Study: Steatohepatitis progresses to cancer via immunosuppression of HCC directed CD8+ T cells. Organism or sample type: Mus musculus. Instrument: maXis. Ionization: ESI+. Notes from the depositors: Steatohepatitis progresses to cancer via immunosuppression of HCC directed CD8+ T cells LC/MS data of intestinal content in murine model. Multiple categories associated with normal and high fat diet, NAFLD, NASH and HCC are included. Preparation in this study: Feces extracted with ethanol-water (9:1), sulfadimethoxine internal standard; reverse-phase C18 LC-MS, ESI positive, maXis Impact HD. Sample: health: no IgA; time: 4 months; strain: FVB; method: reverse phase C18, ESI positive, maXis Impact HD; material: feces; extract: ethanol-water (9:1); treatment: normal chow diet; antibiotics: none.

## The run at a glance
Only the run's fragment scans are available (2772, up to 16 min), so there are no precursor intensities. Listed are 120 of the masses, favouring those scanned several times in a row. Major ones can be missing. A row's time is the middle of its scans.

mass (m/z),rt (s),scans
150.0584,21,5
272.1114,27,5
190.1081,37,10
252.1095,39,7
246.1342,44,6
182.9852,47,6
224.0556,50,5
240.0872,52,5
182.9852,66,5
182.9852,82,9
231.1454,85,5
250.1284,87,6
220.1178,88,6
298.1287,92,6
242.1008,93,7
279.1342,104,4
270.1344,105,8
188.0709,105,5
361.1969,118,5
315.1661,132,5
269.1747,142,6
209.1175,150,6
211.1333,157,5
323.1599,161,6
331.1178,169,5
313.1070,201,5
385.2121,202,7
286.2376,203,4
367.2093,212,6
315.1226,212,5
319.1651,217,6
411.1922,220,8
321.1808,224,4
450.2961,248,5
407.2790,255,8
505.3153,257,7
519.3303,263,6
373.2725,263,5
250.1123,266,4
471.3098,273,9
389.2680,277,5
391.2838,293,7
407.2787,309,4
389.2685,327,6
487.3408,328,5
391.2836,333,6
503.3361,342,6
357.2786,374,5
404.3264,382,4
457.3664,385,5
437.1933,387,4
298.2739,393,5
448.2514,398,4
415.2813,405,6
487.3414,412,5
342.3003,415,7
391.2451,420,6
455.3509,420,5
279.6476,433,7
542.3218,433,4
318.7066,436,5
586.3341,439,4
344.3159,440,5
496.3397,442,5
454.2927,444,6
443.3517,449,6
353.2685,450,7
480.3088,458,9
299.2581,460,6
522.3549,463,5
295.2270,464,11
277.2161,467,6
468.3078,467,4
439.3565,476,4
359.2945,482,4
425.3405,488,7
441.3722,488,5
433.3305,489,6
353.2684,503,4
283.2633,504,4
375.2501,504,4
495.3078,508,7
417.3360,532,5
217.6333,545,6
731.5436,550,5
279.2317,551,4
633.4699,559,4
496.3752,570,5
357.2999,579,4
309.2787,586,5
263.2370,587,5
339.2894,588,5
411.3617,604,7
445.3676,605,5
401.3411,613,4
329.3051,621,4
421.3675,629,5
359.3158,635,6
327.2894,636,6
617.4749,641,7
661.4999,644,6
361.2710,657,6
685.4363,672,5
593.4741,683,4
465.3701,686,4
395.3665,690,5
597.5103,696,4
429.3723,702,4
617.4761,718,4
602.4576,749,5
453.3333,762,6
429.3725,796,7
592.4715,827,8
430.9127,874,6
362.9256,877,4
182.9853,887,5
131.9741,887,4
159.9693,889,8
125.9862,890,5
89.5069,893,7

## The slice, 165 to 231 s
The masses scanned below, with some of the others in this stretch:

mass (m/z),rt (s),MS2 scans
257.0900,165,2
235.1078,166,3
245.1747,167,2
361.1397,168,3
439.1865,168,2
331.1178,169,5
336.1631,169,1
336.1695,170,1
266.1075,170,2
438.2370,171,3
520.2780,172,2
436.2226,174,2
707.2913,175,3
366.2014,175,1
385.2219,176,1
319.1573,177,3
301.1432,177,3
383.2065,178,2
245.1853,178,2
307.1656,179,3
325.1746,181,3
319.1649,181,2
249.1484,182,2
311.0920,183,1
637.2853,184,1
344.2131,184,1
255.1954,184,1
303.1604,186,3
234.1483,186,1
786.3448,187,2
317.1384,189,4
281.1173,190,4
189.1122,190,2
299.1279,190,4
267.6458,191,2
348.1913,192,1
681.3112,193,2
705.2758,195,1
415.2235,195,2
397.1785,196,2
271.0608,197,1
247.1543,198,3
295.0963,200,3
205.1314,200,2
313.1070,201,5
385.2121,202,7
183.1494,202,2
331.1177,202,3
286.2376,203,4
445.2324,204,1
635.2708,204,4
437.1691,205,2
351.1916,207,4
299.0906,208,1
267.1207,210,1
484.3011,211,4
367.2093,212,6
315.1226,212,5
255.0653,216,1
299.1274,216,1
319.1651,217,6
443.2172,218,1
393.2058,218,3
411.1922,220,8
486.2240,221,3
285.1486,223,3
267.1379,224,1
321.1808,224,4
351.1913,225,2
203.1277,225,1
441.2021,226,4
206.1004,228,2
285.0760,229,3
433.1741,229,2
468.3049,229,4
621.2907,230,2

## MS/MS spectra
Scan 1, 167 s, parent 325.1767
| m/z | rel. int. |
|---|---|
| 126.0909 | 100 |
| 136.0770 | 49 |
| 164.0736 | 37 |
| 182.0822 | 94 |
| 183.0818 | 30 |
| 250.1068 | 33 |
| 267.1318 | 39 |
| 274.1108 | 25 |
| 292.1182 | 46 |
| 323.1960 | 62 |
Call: Best ion formula, uncertain: C16H25N2O5+. This ion alone may not settle the call.

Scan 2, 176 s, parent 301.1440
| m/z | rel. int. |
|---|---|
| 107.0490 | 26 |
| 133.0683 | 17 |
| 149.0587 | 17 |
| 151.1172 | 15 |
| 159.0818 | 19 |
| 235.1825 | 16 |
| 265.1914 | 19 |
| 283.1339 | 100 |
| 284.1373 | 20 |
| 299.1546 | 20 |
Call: Best ion formula, uncertain: C18H21O4+.

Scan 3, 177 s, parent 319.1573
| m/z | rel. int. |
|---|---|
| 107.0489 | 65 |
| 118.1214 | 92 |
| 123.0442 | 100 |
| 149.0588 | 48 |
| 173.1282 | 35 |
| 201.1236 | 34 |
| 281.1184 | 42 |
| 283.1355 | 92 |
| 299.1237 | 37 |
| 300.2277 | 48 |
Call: Neutral losses: 2 H2O to 283.1355.

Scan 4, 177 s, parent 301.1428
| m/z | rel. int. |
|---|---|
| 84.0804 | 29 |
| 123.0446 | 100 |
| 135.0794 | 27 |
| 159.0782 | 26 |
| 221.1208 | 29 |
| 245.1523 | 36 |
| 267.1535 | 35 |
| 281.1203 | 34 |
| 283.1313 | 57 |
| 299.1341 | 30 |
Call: Neutral losses: H2O to 283.1313, H2S to 267.1535. Small ions: 123.0446 C7H7O2+, 84.0804 C5H10N+. Often a marker: 84.0804 (lysine or pipecolate immonium); isomers are possible.

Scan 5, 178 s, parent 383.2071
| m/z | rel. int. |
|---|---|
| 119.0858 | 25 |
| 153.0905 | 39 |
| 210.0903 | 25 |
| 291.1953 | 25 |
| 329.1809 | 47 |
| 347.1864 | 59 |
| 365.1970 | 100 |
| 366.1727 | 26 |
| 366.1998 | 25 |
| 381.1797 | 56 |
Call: Neutral losses: H2O to 365.1970, 2 H2O to 347.1864. Small ions: 119.0858 C9H11+.

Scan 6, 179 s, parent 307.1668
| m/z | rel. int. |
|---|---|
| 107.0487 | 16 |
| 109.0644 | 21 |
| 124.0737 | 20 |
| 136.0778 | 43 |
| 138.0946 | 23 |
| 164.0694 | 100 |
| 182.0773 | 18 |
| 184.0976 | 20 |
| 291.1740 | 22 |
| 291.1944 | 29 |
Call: Best ion formula, uncertain: C16H23N2O4+. A better scan would help confirm this. Some main peaks are unassigned, so the spectrum may be mixed.

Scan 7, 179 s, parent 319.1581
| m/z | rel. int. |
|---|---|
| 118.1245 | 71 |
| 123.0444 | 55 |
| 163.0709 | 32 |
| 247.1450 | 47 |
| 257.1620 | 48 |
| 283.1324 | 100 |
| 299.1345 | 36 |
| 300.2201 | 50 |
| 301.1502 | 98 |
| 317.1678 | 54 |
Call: No annotation.

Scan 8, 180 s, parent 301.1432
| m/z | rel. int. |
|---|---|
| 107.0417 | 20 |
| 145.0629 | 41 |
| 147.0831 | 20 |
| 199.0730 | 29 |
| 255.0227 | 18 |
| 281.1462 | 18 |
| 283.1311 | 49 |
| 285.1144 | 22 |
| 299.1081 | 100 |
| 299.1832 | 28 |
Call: Best ion formula, uncertain: C18H21O4+. A better scan would help confirm this. Some main peaks are unassigned, so the spectrum may be mixed.

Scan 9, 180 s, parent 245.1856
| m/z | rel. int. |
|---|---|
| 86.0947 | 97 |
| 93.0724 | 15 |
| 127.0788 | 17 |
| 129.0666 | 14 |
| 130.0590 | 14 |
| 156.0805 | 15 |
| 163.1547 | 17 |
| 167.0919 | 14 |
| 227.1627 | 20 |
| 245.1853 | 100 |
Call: Best ion formula, uncertain: C12H25N2O3+. A better scan would help confirm this. Some main peaks are unassigned, so the spectrum may be mixed.

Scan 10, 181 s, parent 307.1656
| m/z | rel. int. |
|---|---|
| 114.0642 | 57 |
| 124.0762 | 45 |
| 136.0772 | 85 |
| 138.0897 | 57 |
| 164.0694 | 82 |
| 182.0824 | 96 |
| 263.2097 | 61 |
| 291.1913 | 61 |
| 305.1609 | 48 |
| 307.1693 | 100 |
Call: Small ions: 124.0762 C7H10NO+.

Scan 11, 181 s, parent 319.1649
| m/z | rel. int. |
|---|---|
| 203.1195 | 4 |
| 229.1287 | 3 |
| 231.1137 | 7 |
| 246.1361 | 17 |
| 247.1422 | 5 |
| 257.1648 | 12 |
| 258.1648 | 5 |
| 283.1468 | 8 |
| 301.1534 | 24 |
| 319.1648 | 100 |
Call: Ion C17H23N2O4+, likely [M+H]+ of C17H22N2O4; structure open.
Chance of each structure for C17H22N2O4 [M+H]+: 0.15 CCc1c(Cc2[nH]c(C(=O)O)c(C)c2CC)[nH]c(C(=O)O)c1C; 0.03 1-(6,7-dimethoxy-4-methylquinolin-2-yl)piperidine-3,4-diol, COc1cc2nc(N3CCC(O)C(O)C3)cc(C)c2cc1OC; 0.82 other
Peak assignments: 231.1137 C13H15N2O2+ (loss of C4H8O2); 246.1361 C14H18N2O2+•; 257.1648 C16H21N2O+ (loss of CH2O3); 301.1534 C17H21N2O3+ (loss of H2O); 319.1648 C17H23N2O4+ (precursor)

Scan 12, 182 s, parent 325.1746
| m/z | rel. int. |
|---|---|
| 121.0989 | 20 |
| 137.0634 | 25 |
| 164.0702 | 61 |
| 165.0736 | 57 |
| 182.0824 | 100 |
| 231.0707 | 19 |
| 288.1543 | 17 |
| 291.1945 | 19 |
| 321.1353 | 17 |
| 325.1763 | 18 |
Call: Best ion formula, uncertain: C16H25N2O5+. The call may need more than this one scan. Some main peaks are unassigned, so the spectrum may be mixed.

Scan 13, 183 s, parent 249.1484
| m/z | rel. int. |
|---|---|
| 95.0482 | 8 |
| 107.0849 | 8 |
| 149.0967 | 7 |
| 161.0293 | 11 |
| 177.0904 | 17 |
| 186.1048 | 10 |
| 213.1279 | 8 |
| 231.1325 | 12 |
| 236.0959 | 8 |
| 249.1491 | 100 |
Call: Composition C15H21O3+; not identified further.

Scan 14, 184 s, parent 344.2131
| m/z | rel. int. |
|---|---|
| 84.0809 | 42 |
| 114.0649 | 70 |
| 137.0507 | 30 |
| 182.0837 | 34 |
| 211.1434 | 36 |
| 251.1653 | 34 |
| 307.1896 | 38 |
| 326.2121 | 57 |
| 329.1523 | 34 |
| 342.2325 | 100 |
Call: Small ions: 84.0809 C5H10N+. Often a marker: 84.0809 (lysine or pipecolate immonium); isomers are possible.

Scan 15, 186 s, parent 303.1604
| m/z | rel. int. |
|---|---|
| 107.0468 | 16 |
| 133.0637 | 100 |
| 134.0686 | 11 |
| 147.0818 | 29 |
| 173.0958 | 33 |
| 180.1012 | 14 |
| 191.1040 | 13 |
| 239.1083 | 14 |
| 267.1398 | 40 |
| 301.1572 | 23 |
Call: Tentatively Enterodiol, OCC(Cc1cccc(O)c1)C(CO)Cc1cccc(O)c1 (C18H22O4, [M+H]+).

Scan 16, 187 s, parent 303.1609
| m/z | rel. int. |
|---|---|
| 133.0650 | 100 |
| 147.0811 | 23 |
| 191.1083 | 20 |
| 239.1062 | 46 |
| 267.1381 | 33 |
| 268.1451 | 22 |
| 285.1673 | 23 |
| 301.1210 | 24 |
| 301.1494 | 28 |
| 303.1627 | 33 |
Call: Best ion formula, uncertain: C18H23O4+. A better scan would help confirm this.

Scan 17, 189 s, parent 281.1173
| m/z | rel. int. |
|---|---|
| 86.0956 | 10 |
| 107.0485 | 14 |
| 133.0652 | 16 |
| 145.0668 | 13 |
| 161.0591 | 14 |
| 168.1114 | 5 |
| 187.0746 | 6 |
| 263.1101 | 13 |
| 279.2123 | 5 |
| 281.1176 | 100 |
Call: Small ions: 86.0956 C5H12N+. Often a marker: 86.0956 (leucine or isoleucine immonium); isomers are possible.

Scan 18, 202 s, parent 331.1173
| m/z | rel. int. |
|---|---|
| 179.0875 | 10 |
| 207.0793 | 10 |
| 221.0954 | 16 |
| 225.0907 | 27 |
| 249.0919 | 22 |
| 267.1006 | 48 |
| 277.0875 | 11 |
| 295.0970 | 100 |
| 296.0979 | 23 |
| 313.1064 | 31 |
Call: Composition C18H19O6+; not identified further.
Peak assignments: 207.0793 C15H11O+; 221.0954 C16H13O+; 225.0907 C15H13O2+; 249.0919 C17H13O2+; 267.1006 C17H15O3+ (loss of CH2O2 + H2O); 295.0970 C18H15O4+ (loss of 2 H2O); 313.1064 C18H17O5+ (loss of H2O)

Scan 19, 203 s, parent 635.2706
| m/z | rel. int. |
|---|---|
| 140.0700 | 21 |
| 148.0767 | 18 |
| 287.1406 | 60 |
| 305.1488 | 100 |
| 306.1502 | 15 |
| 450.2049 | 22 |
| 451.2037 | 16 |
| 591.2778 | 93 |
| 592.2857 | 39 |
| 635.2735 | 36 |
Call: Ion C33H39N4O9+, likely [M+H]+ of C33H38N4O9; structure open. Likely class: Tetrapyrroles and derivatives.
Chance of each structure for C33H38N4O9 [M+H]+: 0.13 CCC1=C(C(=O)O)C(=CC2=NC(=Cc3[nH]c(CC4NC(=O)C(C)=C4C(C)O)c(C)c3CCC(=O)O)C(CCC(=O)O)=C2C)NC1=O (in silico); 0.87 other
Peak assignments: 140.0700 C7H10NO2+; 287.1406 C19H17N3+•; 305.1488 C16H21N2O4+; 450.2049 C30H28NO3+; 451.2037 C32H25N3+•; 591.2778 C32H39N4O7+ (loss of CO2); 635.2735 C33H39N4O9+ (precursor)

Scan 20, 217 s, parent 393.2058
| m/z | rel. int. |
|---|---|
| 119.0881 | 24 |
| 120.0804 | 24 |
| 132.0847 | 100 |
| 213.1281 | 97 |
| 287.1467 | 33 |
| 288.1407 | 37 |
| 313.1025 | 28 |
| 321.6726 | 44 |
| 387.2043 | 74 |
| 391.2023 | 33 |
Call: Small ions: 120.0804 C8H10N+. Often a marker: 120.0804 (phenylalanine immonium); isomers are possible.

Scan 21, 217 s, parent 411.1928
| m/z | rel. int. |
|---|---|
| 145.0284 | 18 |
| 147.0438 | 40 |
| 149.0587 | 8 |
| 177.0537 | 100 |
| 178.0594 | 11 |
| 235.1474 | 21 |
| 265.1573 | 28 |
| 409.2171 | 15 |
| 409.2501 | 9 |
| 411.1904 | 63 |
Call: Best ion formula, uncertain: C23H27N2O5+.
Chance of each structure for C23H26N2O5 [M+H]+: 0.38 COc1cc(C=CC(=O)NCCCCNC(=O)C=Cc2ccc(O)cc2)ccc1O; 0.62 other
Peak assignments: 145.0284 C9H5O2+; 147.0438 C9H7O2+; 149.0587 C9H9O2+; 177.0537 C10H9O3+; 235.1474 C18H19+; 265.1573 C19H21O+; 411.1904 C23H27N2O5+ (precursor)

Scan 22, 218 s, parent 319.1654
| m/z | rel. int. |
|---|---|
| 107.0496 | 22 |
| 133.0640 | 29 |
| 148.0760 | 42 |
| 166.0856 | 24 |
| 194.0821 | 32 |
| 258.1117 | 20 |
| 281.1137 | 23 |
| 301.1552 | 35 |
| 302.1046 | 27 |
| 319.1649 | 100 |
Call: Ion C17H23N2O4+, likely [M+H]+ of C17H22N2O4; structure open.

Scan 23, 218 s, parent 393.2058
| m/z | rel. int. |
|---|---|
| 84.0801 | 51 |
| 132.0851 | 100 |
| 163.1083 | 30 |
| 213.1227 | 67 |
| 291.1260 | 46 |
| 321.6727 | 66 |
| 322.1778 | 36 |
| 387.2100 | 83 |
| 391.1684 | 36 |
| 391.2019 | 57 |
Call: Small ions: 84.0801 C5H10N+. Often a marker: 84.0801 (lysine or pipecolate immonium); isomers are possible.

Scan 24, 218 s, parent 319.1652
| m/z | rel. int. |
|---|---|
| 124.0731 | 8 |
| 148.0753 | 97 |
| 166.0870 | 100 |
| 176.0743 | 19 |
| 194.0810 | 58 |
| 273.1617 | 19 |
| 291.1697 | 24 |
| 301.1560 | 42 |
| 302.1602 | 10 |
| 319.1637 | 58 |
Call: Composition C17H23N2O4+; not identified further. A better scan would help confirm this.

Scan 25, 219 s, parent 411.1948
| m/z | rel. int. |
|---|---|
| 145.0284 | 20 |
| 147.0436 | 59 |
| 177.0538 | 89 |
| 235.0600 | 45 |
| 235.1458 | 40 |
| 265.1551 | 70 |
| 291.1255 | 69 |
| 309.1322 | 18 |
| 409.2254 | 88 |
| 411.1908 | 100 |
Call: Not annotated.

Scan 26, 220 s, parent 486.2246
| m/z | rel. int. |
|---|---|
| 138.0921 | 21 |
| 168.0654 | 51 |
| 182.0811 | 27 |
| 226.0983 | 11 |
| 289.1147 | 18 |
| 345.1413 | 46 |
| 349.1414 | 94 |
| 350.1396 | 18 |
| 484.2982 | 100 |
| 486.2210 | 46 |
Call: Not annotated.

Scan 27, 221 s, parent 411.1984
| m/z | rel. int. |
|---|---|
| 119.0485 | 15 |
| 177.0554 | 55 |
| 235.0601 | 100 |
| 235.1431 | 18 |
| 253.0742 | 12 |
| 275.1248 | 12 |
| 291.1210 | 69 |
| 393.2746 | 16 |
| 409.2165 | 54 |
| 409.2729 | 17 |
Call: Best ion formula, uncertain: C21H31O8+. A better scan would help confirm this.

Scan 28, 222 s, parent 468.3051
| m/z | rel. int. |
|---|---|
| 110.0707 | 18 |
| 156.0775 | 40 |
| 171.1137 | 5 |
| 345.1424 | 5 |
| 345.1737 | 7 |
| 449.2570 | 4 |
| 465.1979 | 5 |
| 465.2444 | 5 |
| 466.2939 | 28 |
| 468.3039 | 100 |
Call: Best ion formula, uncertain: C24H42N3O6+. A better scan would help confirm this.

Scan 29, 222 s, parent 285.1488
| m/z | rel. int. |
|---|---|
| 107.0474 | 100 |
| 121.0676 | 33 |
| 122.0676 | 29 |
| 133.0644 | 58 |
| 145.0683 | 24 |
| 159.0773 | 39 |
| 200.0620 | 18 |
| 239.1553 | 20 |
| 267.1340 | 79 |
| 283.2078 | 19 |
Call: Unknown.

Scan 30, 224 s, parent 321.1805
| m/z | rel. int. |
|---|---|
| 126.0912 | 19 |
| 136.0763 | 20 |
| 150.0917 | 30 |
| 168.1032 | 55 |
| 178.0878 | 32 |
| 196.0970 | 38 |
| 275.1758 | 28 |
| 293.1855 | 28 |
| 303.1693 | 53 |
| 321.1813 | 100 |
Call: Ion C17H25N2O4+, likely [M+H]+ of C17H24N2O4; structure open.
Peak assignments: 126.0912 C7H12NO+; 136.0763 C8H10NO+; 150.0917 C9H12NO+; 196.0970 C10H14NO3+; 275.1758 C16H23N2O2+ (loss of CH2O2); 293.1855 C16H25N2O3+ (loss of CO); 303.1693 C17H23N2O3+ (loss of H2O); 321.1813 C17H25N2O4+ (precursor)

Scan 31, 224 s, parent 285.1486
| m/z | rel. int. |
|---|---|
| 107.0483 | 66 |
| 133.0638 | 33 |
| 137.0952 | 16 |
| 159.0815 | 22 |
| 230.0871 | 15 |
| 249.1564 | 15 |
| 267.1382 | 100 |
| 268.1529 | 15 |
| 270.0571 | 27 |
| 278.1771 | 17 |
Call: Composition C18H21O3+; not identified further.

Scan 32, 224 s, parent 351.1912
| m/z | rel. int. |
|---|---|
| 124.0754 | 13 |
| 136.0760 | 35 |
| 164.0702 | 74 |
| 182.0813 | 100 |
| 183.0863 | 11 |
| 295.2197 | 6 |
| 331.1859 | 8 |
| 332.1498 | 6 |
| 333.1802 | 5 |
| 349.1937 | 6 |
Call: Ion C18H27N2O5+, likely [M+H]+ of C18H26N2O5; structure open. A better scan would help confirm this.
Peak assignments: 124.0754 C7H10NO+; 136.0760 C8H10NO+; 164.0702 C9H10NO2+; 182.0813 C9H12NO3+; 333.1802 C18H25N2O4+ (loss of H2O)

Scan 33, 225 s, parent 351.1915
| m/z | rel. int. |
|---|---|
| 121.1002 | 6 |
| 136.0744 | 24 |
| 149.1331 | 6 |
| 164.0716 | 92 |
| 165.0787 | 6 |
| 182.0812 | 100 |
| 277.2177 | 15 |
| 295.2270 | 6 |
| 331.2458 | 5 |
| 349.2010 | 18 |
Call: Best ion formula, uncertain: C18H27N2O5+. A better scan would help confirm this.

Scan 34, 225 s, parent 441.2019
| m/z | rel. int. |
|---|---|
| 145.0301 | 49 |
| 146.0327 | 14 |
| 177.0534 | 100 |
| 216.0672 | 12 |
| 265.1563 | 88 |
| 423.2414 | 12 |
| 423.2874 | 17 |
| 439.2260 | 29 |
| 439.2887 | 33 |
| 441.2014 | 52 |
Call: [M+H]+ of C24H28N2O6; probably Diferuloyl putrescine, COc1cc(C=CC(=O)NCCCCNC(=O)C=Cc2ccc(O)c(OC)c2)ccc1O or a near isomer.

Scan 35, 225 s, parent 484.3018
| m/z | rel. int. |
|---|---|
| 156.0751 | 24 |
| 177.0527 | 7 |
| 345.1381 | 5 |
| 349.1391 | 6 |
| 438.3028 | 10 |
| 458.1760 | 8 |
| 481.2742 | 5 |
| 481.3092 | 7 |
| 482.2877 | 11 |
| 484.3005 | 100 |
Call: No confident match or formula.

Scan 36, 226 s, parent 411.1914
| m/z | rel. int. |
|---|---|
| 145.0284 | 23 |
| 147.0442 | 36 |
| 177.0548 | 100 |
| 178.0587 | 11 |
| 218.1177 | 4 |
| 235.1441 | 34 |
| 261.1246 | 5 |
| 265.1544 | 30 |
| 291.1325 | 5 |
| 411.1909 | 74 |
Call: Likely COc1cc(C=CC(=O)NCCCCNC(=O)C=Cc2ccc(O)cc2)ccc1O (C23H26N2O5, [M+H]+). Likely class: Cinnamic acids and derivatives.
Chance of each structure for C23H26N2O5 [M+H]+: 0.73 COc1cc(C=CC(=O)NCCCCNC(=O)C=Cc2ccc(O)cc2)ccc1O; 0.04 Coumaroyl feruloylputrescine, COc1cc(C=CC(=O)N(CCCCN)C(=O)C=Cc2ccc(O)cc2)ccc1O; 0.23 other
Peak assignments: 145.0284 C9H5O2+; 147.0442 C9H7O2+ coumaroyl acylium; 177.0548 C10H9O3+ feruloyl acylium; 218.1177 C13H16NO2+; 235.1441 C13H19N2O2+; 265.1544 C14H21N2O3+; 291.1325 C15H19N2O4+; 411.1909 C23H27N2O5+ (precursor)

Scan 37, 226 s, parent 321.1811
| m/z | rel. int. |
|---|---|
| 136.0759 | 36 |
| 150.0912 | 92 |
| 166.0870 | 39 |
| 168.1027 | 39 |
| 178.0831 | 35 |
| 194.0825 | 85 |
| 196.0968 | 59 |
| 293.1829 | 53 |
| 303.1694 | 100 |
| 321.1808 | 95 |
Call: Ion C17H25N2O4+, likely [M+H]+ of C17H24N2O4; structure open.

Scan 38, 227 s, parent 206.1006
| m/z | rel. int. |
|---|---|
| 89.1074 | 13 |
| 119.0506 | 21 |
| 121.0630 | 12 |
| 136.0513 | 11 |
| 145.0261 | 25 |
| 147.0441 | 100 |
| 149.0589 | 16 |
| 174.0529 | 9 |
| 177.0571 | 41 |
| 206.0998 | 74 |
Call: Unassigned.

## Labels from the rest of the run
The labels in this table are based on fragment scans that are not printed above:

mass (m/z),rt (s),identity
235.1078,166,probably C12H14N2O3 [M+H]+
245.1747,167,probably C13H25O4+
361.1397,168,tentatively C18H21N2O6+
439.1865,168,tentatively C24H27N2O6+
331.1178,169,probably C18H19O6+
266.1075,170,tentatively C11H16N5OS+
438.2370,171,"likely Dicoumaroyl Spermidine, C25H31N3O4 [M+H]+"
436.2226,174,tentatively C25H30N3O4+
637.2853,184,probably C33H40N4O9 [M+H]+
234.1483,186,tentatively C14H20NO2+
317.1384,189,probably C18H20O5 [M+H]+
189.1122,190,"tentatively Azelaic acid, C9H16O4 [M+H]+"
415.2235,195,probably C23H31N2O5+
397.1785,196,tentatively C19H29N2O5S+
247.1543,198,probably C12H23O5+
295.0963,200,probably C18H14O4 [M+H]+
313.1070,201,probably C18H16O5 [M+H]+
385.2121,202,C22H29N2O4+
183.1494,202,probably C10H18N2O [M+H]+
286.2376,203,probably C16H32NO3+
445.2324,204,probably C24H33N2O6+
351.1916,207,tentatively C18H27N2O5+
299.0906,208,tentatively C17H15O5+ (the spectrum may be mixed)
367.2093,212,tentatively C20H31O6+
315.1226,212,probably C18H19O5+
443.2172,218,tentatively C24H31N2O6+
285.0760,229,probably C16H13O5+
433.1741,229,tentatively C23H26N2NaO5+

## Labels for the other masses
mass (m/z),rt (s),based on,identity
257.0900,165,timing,probably [M+Na]+ of the molecule that gives 235.1078 (C12H14N2O3)
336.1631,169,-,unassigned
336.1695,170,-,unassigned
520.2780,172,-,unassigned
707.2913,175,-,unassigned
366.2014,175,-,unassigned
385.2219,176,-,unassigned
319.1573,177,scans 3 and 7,unassigned
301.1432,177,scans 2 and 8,tentatively C18H21O4+
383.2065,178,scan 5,unassigned
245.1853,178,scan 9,tentatively C12H25N2O3+ (the spectrum may be mixed)
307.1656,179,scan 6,tentatively C16H23N2O4+ (the spectrum may be mixed)
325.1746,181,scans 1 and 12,tentatively C16H25N2O5+
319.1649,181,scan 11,probably C17H22N2O4 [M+H]+
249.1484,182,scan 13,probably C15H21O3+
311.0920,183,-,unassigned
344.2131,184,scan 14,unassigned
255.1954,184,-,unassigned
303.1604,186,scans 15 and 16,"tentatively Enterodiol, C18H22O4 [M+H]+"
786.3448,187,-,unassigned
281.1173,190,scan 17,unassigned
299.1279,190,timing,probably [M+H-H2O]+ of the molecule that gives 317.1384 (C18H20O5)
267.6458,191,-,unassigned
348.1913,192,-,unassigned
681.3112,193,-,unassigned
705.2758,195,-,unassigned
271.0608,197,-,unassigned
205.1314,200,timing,probably [M+Na]+ of the molecule that gives 183.1494 (C10H18N2O)
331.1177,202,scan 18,C18H19O6+
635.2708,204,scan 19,probably C33H38N4O9 [M+H]+
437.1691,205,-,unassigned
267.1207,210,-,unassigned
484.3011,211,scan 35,unassigned
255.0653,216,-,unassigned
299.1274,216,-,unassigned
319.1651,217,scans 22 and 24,probably C17H22N2O4 [M+H]+
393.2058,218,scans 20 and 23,unassigned
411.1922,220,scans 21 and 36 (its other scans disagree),"likely COc1cc(C=CC(=O)NCCCCNC(=O)C=Cc2ccc(O)cc2)ccc1O, C23H26N2O5 [M+H]+"
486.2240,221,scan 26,unassigned
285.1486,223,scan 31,probably C18H21O3+
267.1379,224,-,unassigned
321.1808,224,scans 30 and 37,probably C17H24N2O4 [M+H]+
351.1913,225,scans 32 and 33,probably C18H26N2O5 [M+H]+
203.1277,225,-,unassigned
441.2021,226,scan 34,"likely Diferuloyl putrescine or an isomer, C24H28N2O6 [M+H]+"
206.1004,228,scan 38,unassigned
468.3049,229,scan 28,tentatively C24H42N3O6+
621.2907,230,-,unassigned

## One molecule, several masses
- At 166 s, 2 masses probably come from one molecule, C12H14N2O3: 235.1078 [M+H]+ and 257.0900 [M+Na]+.
- At 189 s, 2 masses probably come from one molecule, C18H20O5: 317.1384 [M+H]+ and 299.1279 [M+H-H2O]+.
- At 202 s, 2 masses probably come from one molecule, C10H18N2O: 183.1494 [M+H]+ and 205.1314 [M+Na]+.